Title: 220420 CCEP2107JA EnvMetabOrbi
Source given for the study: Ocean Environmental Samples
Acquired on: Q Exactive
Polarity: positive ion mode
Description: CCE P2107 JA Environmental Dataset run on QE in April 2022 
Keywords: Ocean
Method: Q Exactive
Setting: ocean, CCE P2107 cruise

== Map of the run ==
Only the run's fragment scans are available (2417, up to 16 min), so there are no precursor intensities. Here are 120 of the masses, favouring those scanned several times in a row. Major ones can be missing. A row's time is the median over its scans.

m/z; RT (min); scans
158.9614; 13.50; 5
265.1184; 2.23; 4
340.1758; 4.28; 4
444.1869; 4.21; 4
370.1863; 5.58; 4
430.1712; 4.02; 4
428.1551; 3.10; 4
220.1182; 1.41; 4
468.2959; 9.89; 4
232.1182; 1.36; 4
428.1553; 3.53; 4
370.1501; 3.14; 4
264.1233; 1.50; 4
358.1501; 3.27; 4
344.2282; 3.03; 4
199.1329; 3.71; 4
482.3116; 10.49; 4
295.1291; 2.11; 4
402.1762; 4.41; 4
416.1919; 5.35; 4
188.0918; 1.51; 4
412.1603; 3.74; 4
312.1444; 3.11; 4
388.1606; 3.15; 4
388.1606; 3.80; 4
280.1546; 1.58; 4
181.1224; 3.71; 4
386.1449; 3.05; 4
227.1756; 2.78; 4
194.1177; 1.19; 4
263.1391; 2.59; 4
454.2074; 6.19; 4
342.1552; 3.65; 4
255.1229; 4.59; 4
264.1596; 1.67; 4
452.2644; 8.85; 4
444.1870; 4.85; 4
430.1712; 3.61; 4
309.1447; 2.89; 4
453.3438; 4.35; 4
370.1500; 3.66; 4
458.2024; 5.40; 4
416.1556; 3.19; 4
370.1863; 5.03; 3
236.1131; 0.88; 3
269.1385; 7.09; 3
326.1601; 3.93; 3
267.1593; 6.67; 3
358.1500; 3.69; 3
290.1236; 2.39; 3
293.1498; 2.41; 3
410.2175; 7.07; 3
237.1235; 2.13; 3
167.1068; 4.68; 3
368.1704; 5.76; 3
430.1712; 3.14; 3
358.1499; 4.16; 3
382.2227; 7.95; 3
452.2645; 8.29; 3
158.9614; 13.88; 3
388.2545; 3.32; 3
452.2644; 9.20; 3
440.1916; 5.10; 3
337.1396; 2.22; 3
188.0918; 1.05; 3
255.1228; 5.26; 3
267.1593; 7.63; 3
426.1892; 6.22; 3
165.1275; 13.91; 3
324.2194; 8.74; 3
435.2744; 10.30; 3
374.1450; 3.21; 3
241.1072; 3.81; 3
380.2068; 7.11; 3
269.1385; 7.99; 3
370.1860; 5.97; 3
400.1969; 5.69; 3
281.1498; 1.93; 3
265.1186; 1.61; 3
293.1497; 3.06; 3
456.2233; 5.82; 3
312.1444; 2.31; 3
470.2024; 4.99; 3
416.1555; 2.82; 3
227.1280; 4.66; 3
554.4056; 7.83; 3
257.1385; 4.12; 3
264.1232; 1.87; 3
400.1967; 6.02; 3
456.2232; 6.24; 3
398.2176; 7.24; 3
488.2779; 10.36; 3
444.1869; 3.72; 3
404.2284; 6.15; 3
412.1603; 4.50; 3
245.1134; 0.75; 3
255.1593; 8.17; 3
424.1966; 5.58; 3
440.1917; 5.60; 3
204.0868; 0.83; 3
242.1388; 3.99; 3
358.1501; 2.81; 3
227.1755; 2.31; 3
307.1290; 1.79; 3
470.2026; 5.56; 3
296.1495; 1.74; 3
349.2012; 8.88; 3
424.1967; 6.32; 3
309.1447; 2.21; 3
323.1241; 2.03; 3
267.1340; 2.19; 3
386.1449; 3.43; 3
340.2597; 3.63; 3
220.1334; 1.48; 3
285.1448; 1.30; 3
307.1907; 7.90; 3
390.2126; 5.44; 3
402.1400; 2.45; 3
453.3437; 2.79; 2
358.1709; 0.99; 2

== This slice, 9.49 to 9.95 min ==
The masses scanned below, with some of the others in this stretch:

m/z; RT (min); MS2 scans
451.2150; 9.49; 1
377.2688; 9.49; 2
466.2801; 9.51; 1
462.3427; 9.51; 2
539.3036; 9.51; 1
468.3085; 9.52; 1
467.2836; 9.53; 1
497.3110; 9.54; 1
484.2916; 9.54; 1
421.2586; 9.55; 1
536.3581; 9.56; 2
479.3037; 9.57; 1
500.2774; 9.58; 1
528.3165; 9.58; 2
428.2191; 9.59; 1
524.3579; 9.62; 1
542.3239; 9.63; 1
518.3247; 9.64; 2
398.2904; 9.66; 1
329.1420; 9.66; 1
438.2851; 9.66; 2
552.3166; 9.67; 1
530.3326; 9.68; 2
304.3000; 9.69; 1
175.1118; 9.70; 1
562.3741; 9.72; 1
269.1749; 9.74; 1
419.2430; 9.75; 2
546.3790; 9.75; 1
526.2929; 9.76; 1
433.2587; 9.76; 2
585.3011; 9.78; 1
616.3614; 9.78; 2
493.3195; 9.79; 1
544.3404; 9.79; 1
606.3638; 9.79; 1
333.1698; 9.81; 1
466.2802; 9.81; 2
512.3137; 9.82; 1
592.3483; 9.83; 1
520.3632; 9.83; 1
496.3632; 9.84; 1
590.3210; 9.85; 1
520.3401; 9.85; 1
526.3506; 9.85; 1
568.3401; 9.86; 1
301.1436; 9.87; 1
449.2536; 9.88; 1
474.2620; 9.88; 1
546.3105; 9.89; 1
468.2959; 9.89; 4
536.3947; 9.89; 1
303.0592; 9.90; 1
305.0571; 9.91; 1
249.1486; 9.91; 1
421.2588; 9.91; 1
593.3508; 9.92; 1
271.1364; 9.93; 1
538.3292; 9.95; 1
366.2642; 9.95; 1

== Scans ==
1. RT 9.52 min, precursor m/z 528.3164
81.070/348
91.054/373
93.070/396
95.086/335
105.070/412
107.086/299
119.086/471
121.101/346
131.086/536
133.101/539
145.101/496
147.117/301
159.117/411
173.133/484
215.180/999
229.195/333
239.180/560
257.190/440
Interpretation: Best ion formula, uncertain: C27H46NO9+. (p = 0.60).
Annotated peaks: 81.070 C6H9+ | 91.054 C7H7+ | 93.070 C7H9+ | 95.086 C7H11+ | 105.070 C8H9+ | 107.086 C8H11+ | 119.086 C9H11+ | 147.117 C11H15+ | 159.117 C12H15+ | 173.133 C13H17+ | 215.180 C16H23+ | 229.195 C17H25+ | 239.180 C18H23+ | 257.190 C18H25O+

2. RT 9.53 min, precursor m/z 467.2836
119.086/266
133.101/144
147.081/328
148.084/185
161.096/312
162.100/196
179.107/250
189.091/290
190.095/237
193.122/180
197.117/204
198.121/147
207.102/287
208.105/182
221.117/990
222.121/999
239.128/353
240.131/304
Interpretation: Likely formula C25H36O7 ([M+NH4]+, ion C25H40NO7+). What was isolated is the M+1 isotope of that ion. (p = 0.86)

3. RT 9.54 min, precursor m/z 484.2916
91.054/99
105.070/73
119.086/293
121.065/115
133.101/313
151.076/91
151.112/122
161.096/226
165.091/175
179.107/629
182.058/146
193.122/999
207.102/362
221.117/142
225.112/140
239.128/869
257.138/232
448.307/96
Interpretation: Likely formula C25H38O8 ([M+NH4]+, ion C25H42NO8+). (p = 0.96).
Annotated peaks: 91.054 C7H7+ | 105.070 C8H9+ | 119.086 C9H11+ | 121.065 C8H9O+ | 151.076 C9H11O2+ | 151.112 C10H15O+ | 161.096 C11H13O+ | 165.091 C10H13O2+ | 179.107 C11H15O2+ | 182.058 C9H10O4+• | 193.122 C12H17O2+ | 207.102 C12H15O3+ | 221.117 C13H17O3+ | 225.112 C12H17O4+ | 239.128 C13H19O4+ | 257.138 C13H21O5+

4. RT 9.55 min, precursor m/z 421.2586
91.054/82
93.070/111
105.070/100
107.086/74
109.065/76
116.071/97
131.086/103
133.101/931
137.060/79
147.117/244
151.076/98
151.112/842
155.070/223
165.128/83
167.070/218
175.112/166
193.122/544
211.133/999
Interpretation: Ion formula C24H37O6+; adduct and structure open. (p = 1.00).
Annotated peaks: 91.054 C7H7+ | 93.070 C7H9+ | 105.070 C8H9+ | 107.086 C8H11+ | 109.065 C7H9O+ | 137.060 C8H9O2+ | 147.117 C11H15+ | 151.076 C9H11O2+ | 151.112 C10H15O+ | 155.070 C8H11O3+ | 165.128 C11H17O+ | 167.070 C9H11O3+ | 175.112 C12H15O+ | 193.122 C12H17O2+ | 211.133 C12H19O3+

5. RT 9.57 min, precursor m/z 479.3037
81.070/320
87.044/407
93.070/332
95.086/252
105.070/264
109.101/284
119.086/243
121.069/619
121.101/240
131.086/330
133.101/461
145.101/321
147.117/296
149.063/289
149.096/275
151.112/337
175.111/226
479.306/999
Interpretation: Low-mass fragments fit 151.112 C10H15O+, 147.117 C11H15+, 119.086 C9H11+, 109.101 C8H13+, 105.070 C8H9+, 95.086 C7H11+, 93.070 C7H9+, 87.044 C4H7O2+, 81.070 C6H9+. No formula scored well. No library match.

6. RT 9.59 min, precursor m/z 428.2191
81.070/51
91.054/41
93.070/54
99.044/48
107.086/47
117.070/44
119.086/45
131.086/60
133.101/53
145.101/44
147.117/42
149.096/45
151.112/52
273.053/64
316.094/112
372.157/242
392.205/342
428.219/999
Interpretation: Reads as metal adduct ion. (p = 0.66)

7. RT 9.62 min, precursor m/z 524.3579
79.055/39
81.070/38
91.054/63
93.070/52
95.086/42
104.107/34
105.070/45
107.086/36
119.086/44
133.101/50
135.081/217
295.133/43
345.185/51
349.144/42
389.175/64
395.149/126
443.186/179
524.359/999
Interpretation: Best ion formula, uncertain: C29H50NO7+. This scan alone may not settle the call. (p = 0.84).
Annotated peaks: 79.055 C6H7+ | 81.070 C6H9+ | 91.054 C7H7+ | 93.070 C7H9+ | 95.086 C7H11+ | 104.107 C5H14NO+ | 105.070 C8H9+ | 107.086 C8H11+ | 119.086 C9H11+ | 135.081 C9H11O+ | 524.359 C29H50NO7+ precursor

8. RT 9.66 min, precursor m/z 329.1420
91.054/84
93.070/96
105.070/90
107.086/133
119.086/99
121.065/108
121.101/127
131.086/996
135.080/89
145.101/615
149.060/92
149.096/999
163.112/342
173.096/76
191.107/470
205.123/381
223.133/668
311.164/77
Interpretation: Ranked ion formulas (unconfirmed): C16H25O5S+, score 0.86. If C16H25O5S+: assigned ions: 223.133 C13H19O3+, 205.123 C13H17O2+, 191.107 C12H15O2+, 173.096 C12H13O+, 163.112 C11H15O+, 149.060 C9H9O2+, 135.080 C9H11O+, 121.065 C8H9O+, 119.086 C9H11+, 107.086 C8H11+, 105.070 C8H9+, 93.070 C7H9+, 91.054 C7H7+. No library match.

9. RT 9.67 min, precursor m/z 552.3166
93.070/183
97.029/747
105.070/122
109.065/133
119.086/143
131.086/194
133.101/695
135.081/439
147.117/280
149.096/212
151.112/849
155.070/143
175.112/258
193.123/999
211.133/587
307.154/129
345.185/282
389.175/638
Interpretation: Ranked ion formulas (unconfirmed): C29H46NO9+, score 0.70. If C29H46NO9+: peaks explained: 307.154 C17H23O5+, 211.133 C12H19O3+, 193.123 C12H17O2+, 175.112 C12H15O+, 155.070 C8H11O3+, 151.112 C10H15O+, 147.117 C11H15+, 135.081 C9H11O+, 119.086 C9H11+, 109.065 C7H9O+, 105.070 C8H9+, 97.029 C5H5O2+, 93.070 C7H9+. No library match.

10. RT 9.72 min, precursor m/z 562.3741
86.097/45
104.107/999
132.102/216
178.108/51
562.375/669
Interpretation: Best ion formula, uncertain: C32H52NO7+. (p = 0.85).
Annotated peaks: 86.097 C5H12N+ | 104.107 C5H14NO+ | 132.102 C6H14NO2+ | 178.108 C7H16NO4+ | 562.375 C32H52NO7+ precursor

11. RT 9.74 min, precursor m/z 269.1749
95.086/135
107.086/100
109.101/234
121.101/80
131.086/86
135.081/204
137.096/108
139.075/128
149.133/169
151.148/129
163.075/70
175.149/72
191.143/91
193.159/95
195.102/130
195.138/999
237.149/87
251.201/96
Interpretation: Likely formula C15H24O4 ([M+H]+, ion C15H25O4+). (p = 0.89).
Annotated peaks: 95.086 C7H11+ | 107.086 C8H11+ | 109.101 C8H13+ | 135.081 C9H11O+ | 137.096 C9H13O+ | 139.075 C8H11O2+ | 149.133 C11H17+ | 151.148 C11H19+ | 175.149 C13H19+ (loss of C2H6O4) | 191.143 C13H19O+ (loss of C2H6O3) | 193.159 C13H21O+ (loss of C2H4O3) | 195.102 C11H15O3+ (loss of C4H10O) | 195.138 C12H19O2+ (loss of C3H6O2) | 237.149 C14H21O3+ (loss of CH4O)

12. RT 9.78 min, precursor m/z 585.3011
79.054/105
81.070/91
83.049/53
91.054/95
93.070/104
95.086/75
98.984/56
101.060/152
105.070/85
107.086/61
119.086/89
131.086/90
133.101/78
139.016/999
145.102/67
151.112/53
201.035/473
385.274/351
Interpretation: Low-mass fragments fit 151.112 C10H15O+, 119.086 C9H11+, 107.086 C8H11+, 105.070 C8H9+, 101.060 C5H9O2+, 95.086 C7H11+, 93.070 C7H9+, 91.054 C7H7+, 83.049 C5H7O+, 81.070 C6H9+, 79.054 C6H7+. No formula scored well. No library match.

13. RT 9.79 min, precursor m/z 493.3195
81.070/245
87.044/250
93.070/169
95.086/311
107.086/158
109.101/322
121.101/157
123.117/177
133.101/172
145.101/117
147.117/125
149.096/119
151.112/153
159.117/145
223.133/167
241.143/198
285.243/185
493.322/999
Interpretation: Ranked ion formulas (unconfirmed): C25H49O7S+, score 0.83. If right, neutral C25H48O7S, [M+H]+. If C25H49O7S+: peaks explained: 285.243 C17H33O3+, 241.143 C13H21O4+, 223.133 C13H19O3+, 159.117 C12H15+, 151.112 C10H15O+, 147.117 C11H15+, 123.117 C9H15+, 109.101 C8H13+, 107.086 C8H11+, 95.086 C7H11+, 93.070 C7H9+, 87.044 C4H7O2+, 81.070 C6H9+. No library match.

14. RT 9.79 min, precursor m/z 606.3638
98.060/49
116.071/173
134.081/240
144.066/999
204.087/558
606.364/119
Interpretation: Low-mass fragments fit 144.066 C6H10NO3+, 134.081 C5H12NO3+, 116.071 C5H10NO2+. Ranked ion formulas (unconfirmed): C33H52NO9+, score 0.86. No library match.

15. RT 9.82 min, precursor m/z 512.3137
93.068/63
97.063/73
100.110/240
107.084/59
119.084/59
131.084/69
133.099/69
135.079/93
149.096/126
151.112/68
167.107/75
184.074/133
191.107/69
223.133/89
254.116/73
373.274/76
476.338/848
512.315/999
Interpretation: Mass differences fit HCl to 476.338. Low-mass fragments fit 167.107 C10H15O2+, 151.112 C10H15O+. No formula scored well. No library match.

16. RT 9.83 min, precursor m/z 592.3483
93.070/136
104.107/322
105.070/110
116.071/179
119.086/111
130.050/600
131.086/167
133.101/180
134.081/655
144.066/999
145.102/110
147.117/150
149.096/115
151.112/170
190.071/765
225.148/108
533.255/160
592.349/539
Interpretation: Best ion formula, uncertain: C32H50NO9+. This scan alone may not settle the call. (p = 0.74).
Annotated peaks: 93.070 C7H9+ | 104.107 C5H14NO+ | 105.070 C8H9+ | 116.071 C5H10NO2+ | 119.086 C9H11+ | 130.050 C5H8NO3+ | 134.081 C5H12NO3+ | 144.066 C6H10NO3+ | 147.117 C11H15+ | 151.112 C10H15O+ | 190.071 C7H12NO5+ | 225.148 C13H21O3+ | 592.349 C32H50NO9+ precursor

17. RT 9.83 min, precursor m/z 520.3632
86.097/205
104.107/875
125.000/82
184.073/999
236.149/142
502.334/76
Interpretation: Level 3: LDGTS 20:5 | C30H49NO6 | [M+H]+. The chain is known only by its carbons and double bonds.
Annotated peaks: 236.149 C10H22NO5+

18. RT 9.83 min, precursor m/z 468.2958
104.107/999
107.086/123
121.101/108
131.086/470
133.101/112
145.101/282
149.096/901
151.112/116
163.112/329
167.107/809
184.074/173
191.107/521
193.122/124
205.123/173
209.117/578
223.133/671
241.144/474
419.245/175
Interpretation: Ion formula C25H42NO7+; adduct and structure open. (p = 0.99).
Annotated peaks: 107.086 C8H11+ | 151.112 C10H15O+ | 163.112 C11H15O+ | 167.107 C10H15O2+ | 191.107 C12H15O2+ | 193.122 C12H17O2+ | 205.123 C13H17O2+ | 209.117 C12H17O3+ | 223.133 C13H19O3+ | 241.144 C13H21O4+

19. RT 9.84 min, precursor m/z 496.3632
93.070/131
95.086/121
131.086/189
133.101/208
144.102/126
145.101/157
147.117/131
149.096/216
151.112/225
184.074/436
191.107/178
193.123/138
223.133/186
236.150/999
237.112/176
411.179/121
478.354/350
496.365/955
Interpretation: lyso-DGTS or lyso-DGTA betaine lipid; LDGTS 18:3; C28H49NO6; [M+H]+.
Annotated peaks: 93.070 C7H9+ | 95.086 C7H11+ | 144.102 C7H14NO2+ | 147.117 C11H15+ | 151.112 C10H15O+ | 191.107 C12H15O2+ | 193.123 C12H17O2+ | 223.133 C13H19O3+ | 236.150 C10H22NO5+ | 237.112 C13H17O4+ | 478.354 C28H48NO5+ (loss of H2O) | 496.365 C28H50NO6+ precursor

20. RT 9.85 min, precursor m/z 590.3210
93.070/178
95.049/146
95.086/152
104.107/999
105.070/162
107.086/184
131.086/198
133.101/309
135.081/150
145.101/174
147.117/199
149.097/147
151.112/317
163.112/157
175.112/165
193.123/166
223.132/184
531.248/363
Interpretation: A weak lead: LPC 22:6, C30H50NO7P, [M+Na]+. This scan alone may not settle the call. (p = 0.64).
Annotated peaks: 93.070 C7H9+ | 95.049 C6H7O+ | 95.086 C7H11+ | 104.107 C5H14NO+ | 105.070 C8H9+ | 107.086 C8H11+ | 135.081 C9H11O+ | 147.117 C11H15+ | 151.112 C10H15O+ | 163.112 C11H15O+ | 175.112 C12H15O+ | 193.123 C12H17O2+ | 223.132 C13H19O3+ | 531.248 C27H41NaO7P+ (loss of C3H9N)

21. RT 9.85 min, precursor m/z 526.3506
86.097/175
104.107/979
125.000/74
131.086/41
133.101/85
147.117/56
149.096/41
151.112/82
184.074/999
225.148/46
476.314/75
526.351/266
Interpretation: A weak lead: LPC 17:0;O, C25H52NO8P, [M+H]+. (p = 0.84).
Annotated peaks: 86.097 C5H12N+ | 104.107 C5H14NO+ | 125.000 C2H6O4P+ | 147.117 C11H15+ | 151.112 C10H15O+ | 184.074 C5H15NO4P+ | 225.148 C13H21O3+ | 476.314 C24H47NO6P+ | 526.351 C25H53NO8P+ precursor

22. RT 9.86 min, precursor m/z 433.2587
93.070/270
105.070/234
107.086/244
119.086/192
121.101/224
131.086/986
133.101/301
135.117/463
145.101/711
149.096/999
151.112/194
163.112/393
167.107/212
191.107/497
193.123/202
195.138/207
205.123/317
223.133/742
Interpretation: Likely formula C25H36O6 ([M+H]+, ion C25H37O6+). (p = 0.87).
Annotated peaks: 93.070 C7H9+ | 105.070 C8H9+ | 107.086 C8H11+ | 119.086 C9H11+ | 135.117 C10H15+ | 151.112 C10H15O+ | 163.112 C11H15O+ | 167.107 C10H15O2+ | 191.107 C12H15O2+ | 193.123 C12H17O2+ | 195.138 C12H19O2+ | 205.123 C13H17O2+ | 223.133 C13H19O3+

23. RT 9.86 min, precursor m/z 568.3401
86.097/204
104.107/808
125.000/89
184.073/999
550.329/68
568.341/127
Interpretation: Elutes with scan 20, and the two masses fit one molecule, C30H50NO7P, as [M+Na]+ there and [M+H]+ here. lysophosphatidylcholine; LPC 22:6; C30H50NO7P; [M+H]+.
Annotated peaks: 86.097 C5H12N+ | 104.107 C5H14NO+ | 125.000 C2H6O4P+ | 184.073 C5H15NO4P+ | 550.329 C30H49NO6P+ (loss of H2O) | 568.341 C30H51NO7P+ precursor

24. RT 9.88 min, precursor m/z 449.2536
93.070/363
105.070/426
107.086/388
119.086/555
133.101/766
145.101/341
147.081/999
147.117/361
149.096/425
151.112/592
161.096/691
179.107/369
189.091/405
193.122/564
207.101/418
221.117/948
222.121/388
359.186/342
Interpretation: Ion formula C25H37O7+; adduct and structure open. (p = 1.00).
Annotated peaks: 93.070 C7H9+ | 105.070 C8H9+ | 107.086 C8H11+ | 119.086 C9H11+ | 147.081 C10H11O+ | 147.117 C11H15+ | 151.112 C10H15O+ | 161.096 C11H13O+ | 179.107 C11H15O2+ | 189.091 C12H13O2+ | 193.122 C12H17O2+ | 207.101 C12H15O3+ | 221.117 C13H17O3+ | 359.186 C21H27O5+ (loss of C4H10O2)

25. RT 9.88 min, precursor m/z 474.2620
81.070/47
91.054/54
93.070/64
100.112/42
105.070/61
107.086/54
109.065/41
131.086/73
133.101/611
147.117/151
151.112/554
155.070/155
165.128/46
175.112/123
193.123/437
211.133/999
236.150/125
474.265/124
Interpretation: Ranked ion formulas (unconfirmed): C23H41NO7P+, score 0.64. If right, neutral C23H40NO7P, [M+H]+. If C23H41NO7P+: peaks explained: 211.133 C12H19O3+, 193.123 C12H17O2+, 175.112 C12H15O+, 165.128 C11H17O+, 155.070 C8H11O3+, 151.112 C10H15O+, 147.117 C11H15+, 109.065 C7H9O+, 107.086 C8H11+, 105.070 C8H9+, 100.112 C6H14N+, 93.070 C7H9+, 91.054 C7H7+, 81.070 C6H9+. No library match.

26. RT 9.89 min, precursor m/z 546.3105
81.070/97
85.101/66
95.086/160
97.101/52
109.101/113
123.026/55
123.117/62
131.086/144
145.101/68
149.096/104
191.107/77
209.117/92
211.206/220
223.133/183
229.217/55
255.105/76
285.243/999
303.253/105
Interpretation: Likely formula C27H44O8S ([M+NH4]+, ion C27H48NO8S+). This scan alone may not settle the call. (p = 0.88).
Annotated peaks: 81.070 C6H9+ | 85.101 C6H13+ | 95.086 C7H11+ | 97.101 C7H13+ | 109.101 C8H13+ | 123.026 C7H7S+ | 123.117 C9H15+ | 191.107 C12H15O2+ | 209.117 C12H17O3+ | 211.206 C14H27O+ | 223.133 C13H19O3+ | 229.217 C14H29O2+ | 255.105 C13H19O3S+ | 285.243 C17H33O3+ | 303.253 C17H35O4+

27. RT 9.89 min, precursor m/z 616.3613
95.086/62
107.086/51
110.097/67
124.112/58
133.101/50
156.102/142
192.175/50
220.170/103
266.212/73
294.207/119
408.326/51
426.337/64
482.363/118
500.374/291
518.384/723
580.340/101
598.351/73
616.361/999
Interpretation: Mass differences fit H2O to 598.351, 2 H2O to 580.340, H3PO4 to 518.384. Low-mass fragments fit 156.102 C8H14NO2+, 124.112 C8H14N+, 110.097 C7H12N+, 107.086 C8H11+, 95.086 C7H11+. Ranked ion formulas (unconfirmed): C33H55KNO7+, score 0.23. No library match.

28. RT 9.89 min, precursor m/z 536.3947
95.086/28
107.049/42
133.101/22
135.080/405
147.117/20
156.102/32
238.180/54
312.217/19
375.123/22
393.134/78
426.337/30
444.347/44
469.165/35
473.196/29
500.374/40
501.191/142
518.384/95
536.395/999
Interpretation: Ion formula C31H54NO6+; adduct and structure open. (p = 0.91).
Annotated peaks: 95.086 C7H11+ | 107.049 C7H7O+ | 135.080 C9H11O+ | 147.117 C11H15+ | 156.102 C8H14NO2+ | 238.180 C14H24NO2+ | 312.217 C17H30NO4+ | 426.337 C28H44NO2+ | 444.347 C28H46NO3+ (loss of C3H8O3) | 500.374 C31H50NO4+ (loss of 2 H2O) | 518.384 C31H52NO5+ (loss of H2O) | 536.395 C31H54NO6+ precursor

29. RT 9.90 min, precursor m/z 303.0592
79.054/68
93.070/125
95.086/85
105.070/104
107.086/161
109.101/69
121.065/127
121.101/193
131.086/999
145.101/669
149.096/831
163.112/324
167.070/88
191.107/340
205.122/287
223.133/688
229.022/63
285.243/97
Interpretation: Likely formula C13H19BrO3 ([M+H]+, ion C13H20BrO3+). (p = 0.91).
Annotated peaks: 79.054 C6H7+ | 93.070 C7H9+ | 95.086 C7H11+ | 105.070 C8H9+ | 107.086 C8H11+ | 109.101 C8H13+ | 121.065 C8H9O+ | 163.112 C11H15O+ | 167.070 C9H11O3+ | 191.107 C12H15O2+ | 205.122 C13H17O2+ | 223.133 C13H19O3+ (loss of HBr) | 229.022 C10H14BrO+ (loss of C3H6O2)

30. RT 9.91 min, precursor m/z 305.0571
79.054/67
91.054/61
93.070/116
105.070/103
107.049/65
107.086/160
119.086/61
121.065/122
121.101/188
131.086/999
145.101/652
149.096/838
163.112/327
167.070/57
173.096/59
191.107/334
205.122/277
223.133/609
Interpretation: Likely formula C13H19BrO3 ([M+H]+, ion C13H20BrO3+). What was isolated is the M+2 isotope of that ion. (p = 0.71)

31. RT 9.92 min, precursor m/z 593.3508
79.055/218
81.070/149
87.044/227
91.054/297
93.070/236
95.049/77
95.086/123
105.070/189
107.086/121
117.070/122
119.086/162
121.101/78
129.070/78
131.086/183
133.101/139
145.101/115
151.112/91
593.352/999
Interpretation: Low-mass fragments fit 151.112 C10H15O+, 129.070 C10H9+, 119.086 C9H11+, 117.070 C9H9+, 107.086 C8H11+, 105.070 C8H9+, 95.086 C7H11+, 95.049 C6H7O+, 93.070 C7H9+, 91.054 C7H7+, 87.044 C4H7O2+, 81.070 C6H9+, 79.055 C6H7+. Commonly read as 91.054 (benzyl or tropylium), though other structures fit. No formula scored well. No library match.

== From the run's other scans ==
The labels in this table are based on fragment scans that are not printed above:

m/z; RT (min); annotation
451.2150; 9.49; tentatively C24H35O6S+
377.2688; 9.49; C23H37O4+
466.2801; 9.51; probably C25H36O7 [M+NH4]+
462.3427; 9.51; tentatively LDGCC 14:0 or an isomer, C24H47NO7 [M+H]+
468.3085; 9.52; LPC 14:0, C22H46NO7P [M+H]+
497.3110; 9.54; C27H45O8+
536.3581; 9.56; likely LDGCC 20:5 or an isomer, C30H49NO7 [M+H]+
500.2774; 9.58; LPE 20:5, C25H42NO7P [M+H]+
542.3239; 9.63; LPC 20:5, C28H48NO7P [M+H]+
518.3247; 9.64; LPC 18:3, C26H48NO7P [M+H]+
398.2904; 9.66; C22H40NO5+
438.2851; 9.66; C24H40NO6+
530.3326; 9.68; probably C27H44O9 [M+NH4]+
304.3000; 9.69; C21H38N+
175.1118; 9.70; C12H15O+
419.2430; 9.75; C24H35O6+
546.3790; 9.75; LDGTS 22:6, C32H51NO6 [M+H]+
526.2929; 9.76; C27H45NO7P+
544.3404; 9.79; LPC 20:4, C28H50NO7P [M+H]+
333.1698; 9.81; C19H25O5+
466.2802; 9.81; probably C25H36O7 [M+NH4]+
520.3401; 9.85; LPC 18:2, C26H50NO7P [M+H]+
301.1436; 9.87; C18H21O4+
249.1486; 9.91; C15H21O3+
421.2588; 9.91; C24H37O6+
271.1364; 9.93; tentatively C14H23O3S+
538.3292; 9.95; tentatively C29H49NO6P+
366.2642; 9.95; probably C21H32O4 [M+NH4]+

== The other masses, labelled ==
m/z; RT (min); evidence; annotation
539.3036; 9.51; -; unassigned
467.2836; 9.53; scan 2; perhaps an isotope peak of C25H40NO7+
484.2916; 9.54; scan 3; probably C25H38O8 [M+NH4]+
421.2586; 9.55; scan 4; C24H37O6+
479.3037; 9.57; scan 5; unassigned
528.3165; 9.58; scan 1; tentatively C27H46NO9+
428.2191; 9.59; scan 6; probably a metal adduct ion
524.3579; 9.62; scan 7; tentatively C29H50NO7+
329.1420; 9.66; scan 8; unassigned
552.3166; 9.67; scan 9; unassigned
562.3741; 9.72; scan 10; tentatively C32H52NO7+
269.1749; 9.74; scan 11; probably C15H24O4 [M+H]+
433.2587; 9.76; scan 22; probably C25H36O6 [M+H]+
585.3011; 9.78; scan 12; unassigned
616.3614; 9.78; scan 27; unassigned
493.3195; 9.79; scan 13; unassigned
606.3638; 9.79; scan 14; unassigned
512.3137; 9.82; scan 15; unassigned
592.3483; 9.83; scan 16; tentatively C32H50NO9+
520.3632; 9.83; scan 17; LDGTS 20:5, C30H49NO6 [M+H]+
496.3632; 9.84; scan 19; LDGTS 18:3, C28H49NO6 [M+H]+
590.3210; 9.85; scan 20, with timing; probably [M+Na]+ of the molecule that gives 568.3401 (LPC 22:6)
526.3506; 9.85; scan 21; tentatively LPC 17:0;O, C25H52NO8P [M+H]+
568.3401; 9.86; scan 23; LPC 22:6, C30H50NO7P [M+H]+
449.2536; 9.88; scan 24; C25H37O7+
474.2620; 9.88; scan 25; unassigned
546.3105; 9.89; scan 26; probably C27H44O8S [M+NH4]+
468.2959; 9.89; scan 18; C25H42NO7+
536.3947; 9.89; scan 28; C31H54NO6+
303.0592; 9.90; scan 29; probably C13H19BrO3 [M+H]+
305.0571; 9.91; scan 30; perhaps an isotope peak of C13H20BrO3+
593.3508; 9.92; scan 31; unassigned

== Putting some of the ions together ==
- At 9.86 min, 2 masses probably come from one molecule, LPC 22:6 (C30H50NO7P): 568.3401 [M+H]+ and 590.3210 [M+Na]+.